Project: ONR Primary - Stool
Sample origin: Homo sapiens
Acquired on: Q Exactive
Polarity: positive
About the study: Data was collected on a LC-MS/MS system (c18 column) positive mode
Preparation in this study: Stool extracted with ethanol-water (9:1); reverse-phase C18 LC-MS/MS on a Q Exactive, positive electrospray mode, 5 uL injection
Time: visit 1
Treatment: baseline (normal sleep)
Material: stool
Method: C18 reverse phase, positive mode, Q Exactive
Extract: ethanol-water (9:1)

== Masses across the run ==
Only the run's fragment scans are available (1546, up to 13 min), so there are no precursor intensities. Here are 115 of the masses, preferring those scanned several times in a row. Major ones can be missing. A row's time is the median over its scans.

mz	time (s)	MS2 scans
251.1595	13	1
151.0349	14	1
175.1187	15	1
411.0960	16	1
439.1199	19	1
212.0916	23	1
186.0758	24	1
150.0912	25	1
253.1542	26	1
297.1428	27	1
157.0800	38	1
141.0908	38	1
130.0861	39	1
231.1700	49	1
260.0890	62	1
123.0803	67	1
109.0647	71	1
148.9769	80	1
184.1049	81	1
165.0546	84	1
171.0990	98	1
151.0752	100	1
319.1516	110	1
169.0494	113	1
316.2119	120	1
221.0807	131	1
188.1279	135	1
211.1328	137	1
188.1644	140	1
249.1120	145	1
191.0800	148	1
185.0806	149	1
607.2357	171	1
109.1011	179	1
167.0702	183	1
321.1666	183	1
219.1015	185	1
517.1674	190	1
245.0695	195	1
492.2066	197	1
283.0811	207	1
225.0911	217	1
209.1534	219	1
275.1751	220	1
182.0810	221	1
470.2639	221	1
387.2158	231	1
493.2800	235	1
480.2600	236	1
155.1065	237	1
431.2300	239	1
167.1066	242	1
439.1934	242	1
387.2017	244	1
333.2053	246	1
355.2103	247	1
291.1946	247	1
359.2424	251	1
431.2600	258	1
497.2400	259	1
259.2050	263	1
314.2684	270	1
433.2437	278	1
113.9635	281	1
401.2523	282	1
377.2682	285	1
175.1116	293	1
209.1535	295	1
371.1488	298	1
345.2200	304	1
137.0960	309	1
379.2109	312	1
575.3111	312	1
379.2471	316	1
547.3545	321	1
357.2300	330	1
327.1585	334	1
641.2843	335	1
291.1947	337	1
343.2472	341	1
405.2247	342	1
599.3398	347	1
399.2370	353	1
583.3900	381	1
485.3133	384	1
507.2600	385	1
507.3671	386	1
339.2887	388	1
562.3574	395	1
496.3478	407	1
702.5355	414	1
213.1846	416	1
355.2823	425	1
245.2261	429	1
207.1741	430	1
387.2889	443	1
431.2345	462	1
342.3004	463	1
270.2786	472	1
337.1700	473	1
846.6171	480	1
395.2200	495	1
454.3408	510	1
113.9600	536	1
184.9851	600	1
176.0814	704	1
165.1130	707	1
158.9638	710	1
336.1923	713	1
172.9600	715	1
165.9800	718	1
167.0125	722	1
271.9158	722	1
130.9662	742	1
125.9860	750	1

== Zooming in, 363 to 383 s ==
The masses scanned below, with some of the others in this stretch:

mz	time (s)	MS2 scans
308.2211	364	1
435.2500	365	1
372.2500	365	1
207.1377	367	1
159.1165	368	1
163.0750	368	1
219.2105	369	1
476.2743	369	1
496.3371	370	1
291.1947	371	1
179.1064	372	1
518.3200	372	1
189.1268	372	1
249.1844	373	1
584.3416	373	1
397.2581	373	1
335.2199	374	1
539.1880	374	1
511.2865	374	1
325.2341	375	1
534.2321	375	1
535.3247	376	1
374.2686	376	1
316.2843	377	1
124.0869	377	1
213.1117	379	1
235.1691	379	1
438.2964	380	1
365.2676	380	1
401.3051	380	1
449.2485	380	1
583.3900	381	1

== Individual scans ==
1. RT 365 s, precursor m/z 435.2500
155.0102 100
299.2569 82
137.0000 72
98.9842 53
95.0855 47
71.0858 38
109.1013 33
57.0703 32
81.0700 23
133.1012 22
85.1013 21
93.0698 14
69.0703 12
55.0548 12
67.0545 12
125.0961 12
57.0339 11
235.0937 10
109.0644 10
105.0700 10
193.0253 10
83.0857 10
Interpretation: A weak lead: LPG 15:0, C21H43O9P, [M+H-2H2O]+.
Assigned peaks: m/z 299.2569 C18H35O3+; m/z 193.0253 C6H10O5P+; m/z 155.0102 C3H8O5P+; m/z 137.0000 C3H6O4P+; m/z 133.1012 C10H13+; m/z 125.0961 C8H13O+; m/z 109.1013 C8H13+; m/z 109.0644 C7H9O+; m/z 105.0700 C8H9+; m/z 98.9842 H4O4P+; m/z 95.0855 C7H11+; m/z 93.0698 C7H9+; m/z 85.1013 C6H13+; m/z 83.0857 C6H11+; m/z 81.0700 C6H9+; m/z 71.0858 C5H11+; m/z 69.0703 C5H9+; m/z 67.0545 C5H7+; m/z 57.0703 C4H9+; m/z 57.0339 C3H5O+; m/z 55.0548 C4H7+

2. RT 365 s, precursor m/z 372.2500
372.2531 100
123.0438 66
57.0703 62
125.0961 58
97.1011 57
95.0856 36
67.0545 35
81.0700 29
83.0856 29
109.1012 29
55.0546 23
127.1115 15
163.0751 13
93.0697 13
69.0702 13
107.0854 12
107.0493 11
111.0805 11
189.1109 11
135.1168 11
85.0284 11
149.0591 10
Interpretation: Small ions: 135.1168 C10H15+, 127.1115 C8H15O+, 125.0961 C8H13O+, 123.0438 C7H7O2+, 111.0805 C7H11O+, 109.1012 C8H13+, 107.0854 C8H11+, 107.0493 C7H7O+, 97.1011 C7H13+, 95.0856 C7H11+, 93.0697 C7H9+, 85.0284 C4H5O2+, 83.0856 C6H11+, 81.0700 C6H9+, 69.0702 C5H9+, 67.0545 C5H7+, 57.0703 C4H9+, 55.0546 C4H7+.

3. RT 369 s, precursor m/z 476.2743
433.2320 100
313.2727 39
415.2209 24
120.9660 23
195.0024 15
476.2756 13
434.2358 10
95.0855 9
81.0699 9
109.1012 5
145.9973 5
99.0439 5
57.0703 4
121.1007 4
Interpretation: Level 3: C21H44NO7P | [M+Na]+ | LPE 16:0 or isomer.
Assigned peaks: m/z 476.2756 precursor; m/z 433.2320 C19H39NaO7P+ (C2H5N lost); m/z 415.2209 C19H37NaO6P+ (C2H7NO lost); m/z 313.2727 C19H37O3+; m/z 195.0024 C3H9NaO6P+; m/z 145.9973 C2H6NNaO3P+; m/z 109.1012 C8H13+; m/z 95.0855 C7H11+; m/z 81.0699 C6H9+; m/z 57.0703 C4H9+

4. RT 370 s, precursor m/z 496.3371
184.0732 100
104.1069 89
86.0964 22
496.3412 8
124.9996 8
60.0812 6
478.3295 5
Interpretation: Level 3: LPC 16:0 | C24H50NO7P | [M+H]+.
Assigned peaks: m/z 496.3412 precursor; m/z 478.3295 C24H49NO6P+ (H2O lost); m/z 184.0732 C5H15NO4P+; m/z 124.9996 C2H6O4P+; m/z 104.1069 C5H14NO+; m/z 86.0964 C5H12N+; m/z 60.0812 C3H10N+

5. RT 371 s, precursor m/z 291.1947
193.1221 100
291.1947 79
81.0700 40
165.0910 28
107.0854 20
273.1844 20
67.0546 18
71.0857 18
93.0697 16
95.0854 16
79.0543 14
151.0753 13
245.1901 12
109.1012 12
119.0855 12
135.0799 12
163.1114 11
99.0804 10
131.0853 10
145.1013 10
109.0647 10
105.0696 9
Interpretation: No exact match. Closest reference: FA 18:3;O ([M+H-H2O]+ 277.2162), shifted by +13.9793 (+O -H2). Ion formula C18H27O3+. The link is tentative.
Assigned peaks: m/z 291.1947 precursor; m/z 273.1844 C18H25O2+ (H2O lost); m/z 193.1221 C12H17O2+ (C6H10O lost); m/z 165.0910 C10H13O2+; m/z 163.1114 C11H15O+; m/z 145.1013 C11H13+; m/z 135.0799 C9H11O+; m/z 131.0853 C10H11+; m/z 119.0855 C9H11+; m/z 109.1012 C8H13+; m/z 109.0647 C7H9O+; m/z 107.0854 C8H11+; m/z 105.0696 C8H9+; m/z 99.0804 C6H11O+; m/z 95.0854 C7H11+; m/z 93.0697 C7H9+; m/z 81.0700 C6H9+; m/z 79.0543 C6H7+; m/z 71.0857 C5H11+; m/z 67.0546 C5H7+

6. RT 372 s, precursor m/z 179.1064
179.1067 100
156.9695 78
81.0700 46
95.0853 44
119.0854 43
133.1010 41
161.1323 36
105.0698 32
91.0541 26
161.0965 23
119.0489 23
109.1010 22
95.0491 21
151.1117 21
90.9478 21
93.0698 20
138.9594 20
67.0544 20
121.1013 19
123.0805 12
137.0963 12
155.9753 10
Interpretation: Ion formula C11H15O2+; adduct and structure open.
Assigned peaks: m/z 179.1067 precursor; m/z 161.0965 C11H13O+ (H2O lost); m/z 151.1117 C10H15O+ (CO lost); m/z 137.0963 C9H13O+ (C2H2O lost); m/z 133.1010 C10H13+ (CH2O2 lost); m/z 123.0805 C8H11O+ (C3H4O lost); m/z 121.1013 C9H13+ (C2H2O2 lost); m/z 119.0854 C9H11+ (C2H4O2 lost); m/z 119.0489 C8H7O+ (C3H8O lost); m/z 109.1010 C8H13+ (C3H2O2 lost); m/z 105.0698 C8H9+ (C3H6O2 lost); m/z 95.0853 C7H11+ (C4H4O2 lost); m/z 95.0491 C6H7O+ (C5H8O lost); m/z 93.0698 C7H9+ (C4H6O2 lost); m/z 91.0541 C7H7+ (C4H8O2 lost); m/z 81.0700 C6H9+ (C5H6O2 lost); m/z 67.0544 C5H7+

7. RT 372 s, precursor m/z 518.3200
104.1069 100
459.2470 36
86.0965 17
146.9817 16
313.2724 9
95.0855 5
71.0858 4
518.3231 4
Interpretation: Comes out with scan 4, and together they fit one molecule, C24H50NO7P, as [M+H]+ there and [M+Na]+ here. Lipid LPC 16:0 (C24H50NO7P, [M+Na]+), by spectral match.
Assigned peaks: m/z 518.3231 precursor; m/z 459.2470 C21H41NaO7P+ (C3H9N lost); m/z 146.9817 C2H5NaO4P+; m/z 104.1069 C5H14NO+; m/z 95.0855 C7H11+; m/z 86.0965 C5H12N+; m/z 71.0858 C5H11+

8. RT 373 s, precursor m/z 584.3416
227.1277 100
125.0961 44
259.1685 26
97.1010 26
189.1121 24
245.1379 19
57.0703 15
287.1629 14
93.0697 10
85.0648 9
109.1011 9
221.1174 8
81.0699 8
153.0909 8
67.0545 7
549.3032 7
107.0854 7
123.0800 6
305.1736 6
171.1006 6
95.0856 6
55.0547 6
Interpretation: Ion C30H50NO10+, likely [M+NH4]+ of C30H46O10; structure open.
Assigned peaks: m/z 305.1736 C18H25O4+; m/z 259.1685 C17H23O2+; m/z 245.1379 C12H21O5+; m/z 227.1277 C12H19O4+; m/z 221.1174 C13H17O3+; m/z 189.1121 C9H17O4+; m/z 171.1006 C9H15O3+; m/z 153.0909 C9H13O2+; m/z 125.0961 C8H13O+; m/z 123.0800 C8H11O+; m/z 109.1011 C8H13+; m/z 107.0854 C8H11+; m/z 97.1010 C7H13+; m/z 95.0856 C7H11+; m/z 93.0697 C7H9+; m/z 85.0648 C5H9O+; m/z 81.0699 C6H9+; m/z 67.0545 C5H7+; m/z 57.0703 C4H9+; m/z 55.0547 C4H7+

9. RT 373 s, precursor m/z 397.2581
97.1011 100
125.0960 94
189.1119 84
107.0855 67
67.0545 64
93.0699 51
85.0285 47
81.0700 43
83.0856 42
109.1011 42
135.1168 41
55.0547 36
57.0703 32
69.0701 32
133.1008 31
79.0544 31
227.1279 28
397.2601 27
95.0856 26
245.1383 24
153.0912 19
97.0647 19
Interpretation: Ion formula probably C22H37O6+.
Assigned peaks: m/z 397.2601 precursor; m/z 245.1383 C12H21O5+; m/z 227.1279 C12H19O4+; m/z 189.1119 C9H17O4+; m/z 153.0912 C9H13O2+; m/z 135.1168 C10H15+; m/z 133.1008 C10H13+; m/z 125.0960 C8H13O+; m/z 109.1011 C8H13+; m/z 107.0855 C8H11+; m/z 97.1011 C7H13+; m/z 97.0647 C6H9O+; m/z 95.0856 C7H11+; m/z 93.0699 C7H9+; m/z 85.0285 C4H5O2+; m/z 83.0856 C6H11+; m/z 81.0700 C6H9+; m/z 79.0544 C6H7+; m/z 69.0701 C5H9+; m/z 67.0545 C5H7+; m/z 57.0703 C4H9+; m/z 55.0547 C4H7+

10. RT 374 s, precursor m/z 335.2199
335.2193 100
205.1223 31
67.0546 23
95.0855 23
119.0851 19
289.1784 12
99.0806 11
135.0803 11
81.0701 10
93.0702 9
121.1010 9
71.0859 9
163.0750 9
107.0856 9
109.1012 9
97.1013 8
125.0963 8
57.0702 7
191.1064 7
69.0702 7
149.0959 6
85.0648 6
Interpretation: Mass differences fit C2H6O to 289.1784. Small ions: 149.0959 C10H13O+, 135.0803 C9H11O+, 125.0963 C8H13O+, 121.1010 C9H13+, 119.0851 C9H11+, 109.1012 C8H13+, 107.0856 C8H11+, 99.0806 C6H11O+, 97.1013 C7H13+, 95.0855 C7H11+, 93.0702 C7H9+, 85.0648 C5H9O+, 81.0701 C6H9+, 71.0859 C5H11+, 69.0702 C5H9+, 67.0546 C5H7+, 57.0702 C4H9+. Ranked ion formulas (unconfirmed): C20H31O4+ 0.34. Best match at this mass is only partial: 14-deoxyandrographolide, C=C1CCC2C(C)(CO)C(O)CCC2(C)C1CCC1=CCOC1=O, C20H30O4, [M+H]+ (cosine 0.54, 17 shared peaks). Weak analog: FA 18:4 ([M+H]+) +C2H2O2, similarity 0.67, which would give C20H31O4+.

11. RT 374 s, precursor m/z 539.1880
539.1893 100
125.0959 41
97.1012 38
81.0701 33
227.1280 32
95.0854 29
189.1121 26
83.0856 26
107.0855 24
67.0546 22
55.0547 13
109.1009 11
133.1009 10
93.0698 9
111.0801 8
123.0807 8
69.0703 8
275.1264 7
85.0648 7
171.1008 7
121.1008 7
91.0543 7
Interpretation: Ion C27H32NaO10+, likely [M+Na]+ of C27H32O10; structure open. This ion alone may not settle the call.
Assigned peaks: m/z 539.1893 precursor; m/z 275.1264 C14H20NaO4+; m/z 227.1280 C12H19O4+; m/z 189.1121 C9H17O4+; m/z 171.1008 C9H15O3+; m/z 133.1009 C10H13+; m/z 125.0959 C8H13O+; m/z 123.0807 C8H11O+; m/z 121.1008 C9H13+; m/z 111.0801 C7H11O+; m/z 109.1009 C8H13+; m/z 107.0855 C8H11+; m/z 97.1012 C7H13+; m/z 95.0854 C7H11+; m/z 93.0698 C7H9+; m/z 91.0543 C7H7+; m/z 85.0648 C5H9O+; m/z 83.0856 C6H11+; m/z 81.0701 C6H9+; m/z 69.0703 C5H9+; m/z 67.0546 C5H7+; m/z 55.0547 C4H7+

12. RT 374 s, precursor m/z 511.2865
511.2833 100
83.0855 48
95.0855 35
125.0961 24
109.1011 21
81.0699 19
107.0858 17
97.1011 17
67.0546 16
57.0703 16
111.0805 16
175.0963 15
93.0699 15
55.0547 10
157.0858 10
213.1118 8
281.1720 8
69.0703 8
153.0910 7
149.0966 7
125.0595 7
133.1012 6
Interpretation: Small ions: 157.0858 C8H13O3+, 149.0966 C10H13O+, 133.1012 C10H13+, 125.0961 C8H13O+, 125.0595 C7H9O2+, 111.0805 C7H11O+, 109.1011 C8H13+, 107.0858 C8H11+, 97.1011 C7H13+, 95.0855 C7H11+, 93.0699 C7H9+, 83.0855 C6H11+, 81.0699 C6H9+, 69.0703 C5H9+, 67.0546 C5H7+, 57.0703 C4H9+, 55.0547 C4H7+. Ranked ion formulas (unconfirmed): C31H43O4S+ 0.30; C22H43N2O11+ 0.10.

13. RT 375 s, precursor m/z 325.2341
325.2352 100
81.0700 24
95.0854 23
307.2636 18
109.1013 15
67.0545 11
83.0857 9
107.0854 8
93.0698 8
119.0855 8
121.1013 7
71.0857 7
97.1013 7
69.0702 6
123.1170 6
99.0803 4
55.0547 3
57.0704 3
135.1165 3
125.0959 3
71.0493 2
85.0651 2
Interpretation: Small ions: 125.0959 C8H13O+, 123.1170 C9H15+, 121.1013 C9H13+, 119.0855 C9H11+, 109.1013 C8H13+, 107.0854 C8H11+, 99.0803 C6H11O+, 97.1013 C7H13+, 95.0854 C7H11+, 93.0698 C7H9+, 85.0651 C5H9O+, 83.0857 C6H11+, 81.0700 C6H9+, 71.0857 C5H11+, 71.0493 C4H7O+, 69.0702 C5H9+, 67.0545 C5H7+, 57.0704 C4H9+, 55.0547 C4H7+.

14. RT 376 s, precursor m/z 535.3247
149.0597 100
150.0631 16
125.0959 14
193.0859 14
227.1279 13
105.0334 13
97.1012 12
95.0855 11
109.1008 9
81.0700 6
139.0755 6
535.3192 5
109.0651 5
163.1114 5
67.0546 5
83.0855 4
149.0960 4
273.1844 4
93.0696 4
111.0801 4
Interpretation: Ranked ion formulas (unconfirmed): C30H47O8+ 0.52. Under C30H47O8+: assigned ions: 273.1844 C18H25O2+, 227.1279 C12H19O4+, 193.0859 C11H13O3+, 163.1114 C11H15O+, 149.0960 C10H13O+, 149.0597 C9H9O2+, 139.0755 C8H11O2+, 125.0959 C8H13O+, 111.0801 C7H11O+, 109.1008 C8H13+, 109.0651 C7H9O+, 105.0334 C7H5O+, 97.1012 C7H13+, 95.0855 C7H11+, 93.0696 C7H9+, 83.0855 C6H11+, 81.0700 C6H9+, 67.0546 C5H7+.

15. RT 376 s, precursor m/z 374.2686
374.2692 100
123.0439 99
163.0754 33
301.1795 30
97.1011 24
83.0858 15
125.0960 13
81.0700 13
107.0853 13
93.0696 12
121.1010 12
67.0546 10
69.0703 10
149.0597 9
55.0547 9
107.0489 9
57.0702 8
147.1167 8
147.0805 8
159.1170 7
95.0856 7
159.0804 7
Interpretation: Ion formula C23H36NO3+; adduct and structure open.
Assigned peaks: m/z 374.2692 precursor; m/z 301.1795 C19H25O3+ (C4H11N lost); m/z 163.0754 C10H11O2+; m/z 159.1170 C12H15+; m/z 159.0804 C11H11O+; m/z 149.0597 C9H9O2+; m/z 147.1167 C11H15+; m/z 147.0805 C10H11O+; m/z 125.0960 C8H13O+; m/z 123.0439 C7H7O2+; m/z 121.1010 C9H13+; m/z 107.0853 C8H11+; m/z 107.0489 C7H7O+; m/z 97.1011 C7H13+; m/z 95.0856 C7H11+; m/z 93.0696 C7H9+; m/z 83.0858 C6H11+; m/z 81.0700 C6H9+; m/z 69.0703 C5H9+; m/z 67.0546 C5H7+; m/z 57.0702 C4H9+; m/z 55.0547 C4H7+

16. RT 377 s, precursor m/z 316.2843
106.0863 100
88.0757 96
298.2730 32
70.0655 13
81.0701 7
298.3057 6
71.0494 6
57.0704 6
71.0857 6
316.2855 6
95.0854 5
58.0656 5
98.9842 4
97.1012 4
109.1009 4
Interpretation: Ion C18H38NO3+, likely [M+H]+ of C18H37NO3; structure open. Likely class: Fatty Acyls.
Structure candidates for C18H37NO3 [M+H]+, most likely first: CCCCCCCCCCCCCC(=O)NC(CO)C(C)O (in silico): 19%; other: 81%
Assigned peaks: m/z 316.2855 precursor; m/z 298.2730 C18H36NO2+ (H2O lost); m/z 109.1009 C8H13+; m/z 106.0863 C4H12NO2+; m/z 97.1012 C7H13+; m/z 95.0854 C7H11+; m/z 88.0757 C4H10NO+; m/z 81.0701 C6H9+; m/z 71.0857 C5H11+; m/z 71.0494 C4H7O+; m/z 70.0655 C4H8N+; m/z 58.0656 C3H8N+; m/z 57.0704 C4H9+

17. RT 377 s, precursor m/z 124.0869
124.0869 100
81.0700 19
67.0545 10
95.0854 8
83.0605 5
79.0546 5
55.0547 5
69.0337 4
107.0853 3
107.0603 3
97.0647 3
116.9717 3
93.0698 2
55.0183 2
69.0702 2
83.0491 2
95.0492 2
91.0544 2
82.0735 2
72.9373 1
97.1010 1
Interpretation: Ion C6H10N3+, likely [M+H]+ of C6H9N3; structure open.

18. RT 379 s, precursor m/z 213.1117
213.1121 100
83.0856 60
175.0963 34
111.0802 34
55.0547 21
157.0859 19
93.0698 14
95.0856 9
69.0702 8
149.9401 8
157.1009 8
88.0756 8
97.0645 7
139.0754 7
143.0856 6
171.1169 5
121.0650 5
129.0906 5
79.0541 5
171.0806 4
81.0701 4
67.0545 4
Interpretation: Ion C11H17O4+, likely [M+H]+ of C11H16O4; structure open.
Structure candidates, most likely first: 8-oxo-8-prop-2-ynoxyoctanoic acid, C#CCOC(=O)CCCCCCC(=O)O as [M+H]+: 29%; 8-(oxiran-2-ylmethoxy)-8-oxooctanoic acid, O=C(O)CCCCCCC(=O)OCC1CO1 as [M+H-H2O]+: 7%; other: 64%
Assigned peaks: m/z 213.1121 precursor; m/z 175.0963 C8H15O4+ (C3H2 lost); m/z 157.0859 C8H13O3+ (C3H4O lost); m/z 139.0754 C8H11O2+ (C3H6O2 lost); m/z 129.0906 C7H13O2+ (C4H4O2 lost); m/z 121.0650 C8H9O+ (C3H8O3 lost); m/z 111.0802 C7H11O+; m/z 97.0645 C6H9O+; m/z 95.0856 C7H11+; m/z 93.0698 C7H9+; m/z 83.0856 C6H11+; m/z 81.0701 C6H9+; m/z 79.0541 C6H7+; m/z 69.0702 C5H9+; m/z 67.0545 C5H7+; m/z 55.0547 C4H7+

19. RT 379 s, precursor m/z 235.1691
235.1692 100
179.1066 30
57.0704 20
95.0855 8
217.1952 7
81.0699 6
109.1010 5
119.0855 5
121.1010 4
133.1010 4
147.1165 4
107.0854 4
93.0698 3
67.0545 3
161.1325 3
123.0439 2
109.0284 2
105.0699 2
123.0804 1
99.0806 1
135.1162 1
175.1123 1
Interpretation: Ion formula C15H23O2+; adduct and structure open.
Assigned peaks: m/z 235.1692 precursor; m/z 179.1066 C11H15O2+ (C4H8 lost); m/z 175.1123 C12H15O+ (C3H8O lost); m/z 161.1325 C12H17+ (C3H6O2 lost); m/z 147.1165 C11H15+ (C4H8O2 lost); m/z 135.1162 C10H15+; m/z 133.1010 C10H13+; m/z 123.0804 C8H11O+; m/z 123.0439 C7H7O2+; m/z 121.1010 C9H13+; m/z 119.0855 C9H11+; m/z 109.1010 C8H13+; m/z 109.0284 C6H5O2+; m/z 107.0854 C8H11+; m/z 105.0699 C8H9+; m/z 99.0806 C6H11O+; m/z 95.0855 C7H11+; m/z 93.0698 C7H9+; m/z 81.0699 C6H9+; m/z 67.0545 C5H7+; m/z 57.0704 C4H9+

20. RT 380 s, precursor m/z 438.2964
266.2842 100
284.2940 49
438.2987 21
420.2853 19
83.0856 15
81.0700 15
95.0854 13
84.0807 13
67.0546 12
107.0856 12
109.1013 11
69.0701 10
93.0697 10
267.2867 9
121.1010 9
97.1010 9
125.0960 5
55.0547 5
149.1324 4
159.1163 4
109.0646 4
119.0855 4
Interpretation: Probably LPE O-16:1, C21H44NO6P, as [M+H]+.
Assigned peaks: m/z 438.2987 precursor; m/z 284.2940 C18H38NO+; m/z 266.2842 C18H36N+; m/z 159.1163 C12H15+; m/z 149.1324 C11H17+; m/z 125.0960 C8H13O+; m/z 121.1010 C9H13+; m/z 119.0855 C9H11+; m/z 109.1013 C8H13+; m/z 109.0646 C7H9O+; m/z 107.0856 C8H11+; m/z 97.1010 C7H13+; m/z 95.0854 C7H11+; m/z 93.0697 C7H9+; m/z 84.0807 C5H10N+; m/z 83.0856 C6H11+; m/z 81.0700 C6H9+; m/z 69.0701 C5H9+; m/z 67.0546 C5H7+; m/z 55.0547 C4H7+

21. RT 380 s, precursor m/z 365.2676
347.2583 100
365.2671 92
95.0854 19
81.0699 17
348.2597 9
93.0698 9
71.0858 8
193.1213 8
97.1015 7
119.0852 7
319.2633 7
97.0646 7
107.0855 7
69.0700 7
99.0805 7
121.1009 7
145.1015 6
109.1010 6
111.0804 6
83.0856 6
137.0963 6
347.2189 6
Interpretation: Ion formula C22H37O4+; adduct and structure open.
Assigned peaks: m/z 365.2671 precursor; m/z 347.2583 C22H35O3+ (H2O lost); m/z 319.2633 C21H35O2+ (CH2O2 lost); m/z 193.1213 C12H17O2+; m/z 145.1015 C11H13+; m/z 137.0963 C9H13O+; m/z 121.1009 C9H13+; m/z 119.0852 C9H11+; m/z 111.0804 C7H11O+; m/z 109.1010 C8H13+; m/z 107.0855 C8H11+; m/z 99.0805 C6H11O+; m/z 97.1015 C7H13+; m/z 97.0646 C6H9O+; m/z 95.0854 C7H11+; m/z 93.0698 C7H9+; m/z 83.0856 C6H11+; m/z 81.0699 C6H9+; m/z 71.0858 C5H11+; m/z 69.0700 C5H9+

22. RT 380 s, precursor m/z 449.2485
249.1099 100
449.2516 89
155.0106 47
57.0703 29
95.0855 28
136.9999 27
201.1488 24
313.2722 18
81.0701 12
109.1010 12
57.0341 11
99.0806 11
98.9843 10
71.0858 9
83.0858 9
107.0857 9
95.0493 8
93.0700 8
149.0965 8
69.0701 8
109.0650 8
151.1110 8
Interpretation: Ion formula probably C23H38NaO7+. A better scan would help confirm this.
Assigned peaks: m/z 449.2516 precursor; m/z 249.1099 C12H18NaO4+; m/z 201.1488 C11H21O3+; m/z 151.1110 C10H15O+; m/z 149.0965 C10H13O+; m/z 109.1010 C8H13+; m/z 109.0650 C7H9O+; m/z 107.0857 C8H11+; m/z 99.0806 C6H11O+; m/z 95.0855 C7H11+; m/z 95.0493 C6H7O+; m/z 93.0700 C7H9+; m/z 83.0858 C6H11+; m/z 81.0701 C6H9+; m/z 71.0858 C5H11+; m/z 69.0701 C5H9+; m/z 57.0703 C4H9+; m/z 57.0341 C3H5O+

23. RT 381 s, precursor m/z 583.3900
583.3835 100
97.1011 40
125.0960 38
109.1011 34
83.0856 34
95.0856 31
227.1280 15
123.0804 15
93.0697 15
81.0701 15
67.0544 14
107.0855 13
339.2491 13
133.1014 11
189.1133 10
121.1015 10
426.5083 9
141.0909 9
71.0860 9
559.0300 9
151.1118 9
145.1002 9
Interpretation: Small ions: 151.1118 C10H15O+, 141.0909 C8H13O2+, 133.1014 C10H13+, 125.0960 C8H13O+, 123.0804 C8H11O+, 121.1015 C9H13+, 109.1011 C8H13+, 107.0855 C8H11+, 97.1011 C7H13+, 95.0856 C7H11+, 93.0697 C7H9+, 83.0856 C6H11+, 81.0701 C6H9+, 71.0860 C5H11+, 67.0544 C5H7+.

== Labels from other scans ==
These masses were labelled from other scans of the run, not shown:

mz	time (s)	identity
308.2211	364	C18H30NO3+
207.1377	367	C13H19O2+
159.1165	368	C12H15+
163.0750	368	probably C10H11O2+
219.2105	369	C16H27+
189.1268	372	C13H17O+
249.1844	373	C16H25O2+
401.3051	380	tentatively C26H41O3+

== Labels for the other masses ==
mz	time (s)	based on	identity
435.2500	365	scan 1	tentatively LPG 15:0, C21H43O9P [M+H-2H2O]+
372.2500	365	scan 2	no label
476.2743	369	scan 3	tentatively LPE 16:0 or an isomer, C21H44NO7P [M+Na]+
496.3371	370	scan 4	LPC 16:0, C24H50NO7P [M+H]+
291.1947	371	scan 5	C18H27O3+
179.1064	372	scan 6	C11H15O2+
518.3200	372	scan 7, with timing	probably [M+Na]+ of the molecule that gives 496.3371 (LPC 16:0)
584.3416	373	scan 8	probably C30H46O10 [M+NH4]+
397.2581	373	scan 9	tentatively C22H37O6+
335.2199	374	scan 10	no label
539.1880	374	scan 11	probably C27H32O10 [M+Na]+
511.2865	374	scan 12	no label
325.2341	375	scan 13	no label
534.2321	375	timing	probably [M+NH4]+ of the molecule that gives 539.1880 (C27H32O10)
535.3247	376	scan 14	no label
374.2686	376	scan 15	C23H36NO3+
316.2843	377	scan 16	probably C18H37NO3 [M+H]+
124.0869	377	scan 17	probably C6H9N3 [M+H]+
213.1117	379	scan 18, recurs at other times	probably C11H16O4 [M+H]+ (perhaps background, or a peak's tail)
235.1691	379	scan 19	C15H23O2+
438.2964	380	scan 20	likely LPE O-16:1, C21H44NO6P [M+H]+
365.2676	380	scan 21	C22H37O4+
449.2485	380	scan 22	tentatively C23H38NaO7+
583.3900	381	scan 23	no label

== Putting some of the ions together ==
- At 370 s, 2 masses probably come from one molecule, LPC 16:0 (C24H50NO7P): 496.3371 [M+H]+ and 518.3200 [M+Na]+.
- At 374 s, 2 masses probably come from one molecule, C27H32O10: 539.1880 [M+Na]+ and 534.2321 [M+NH4]+.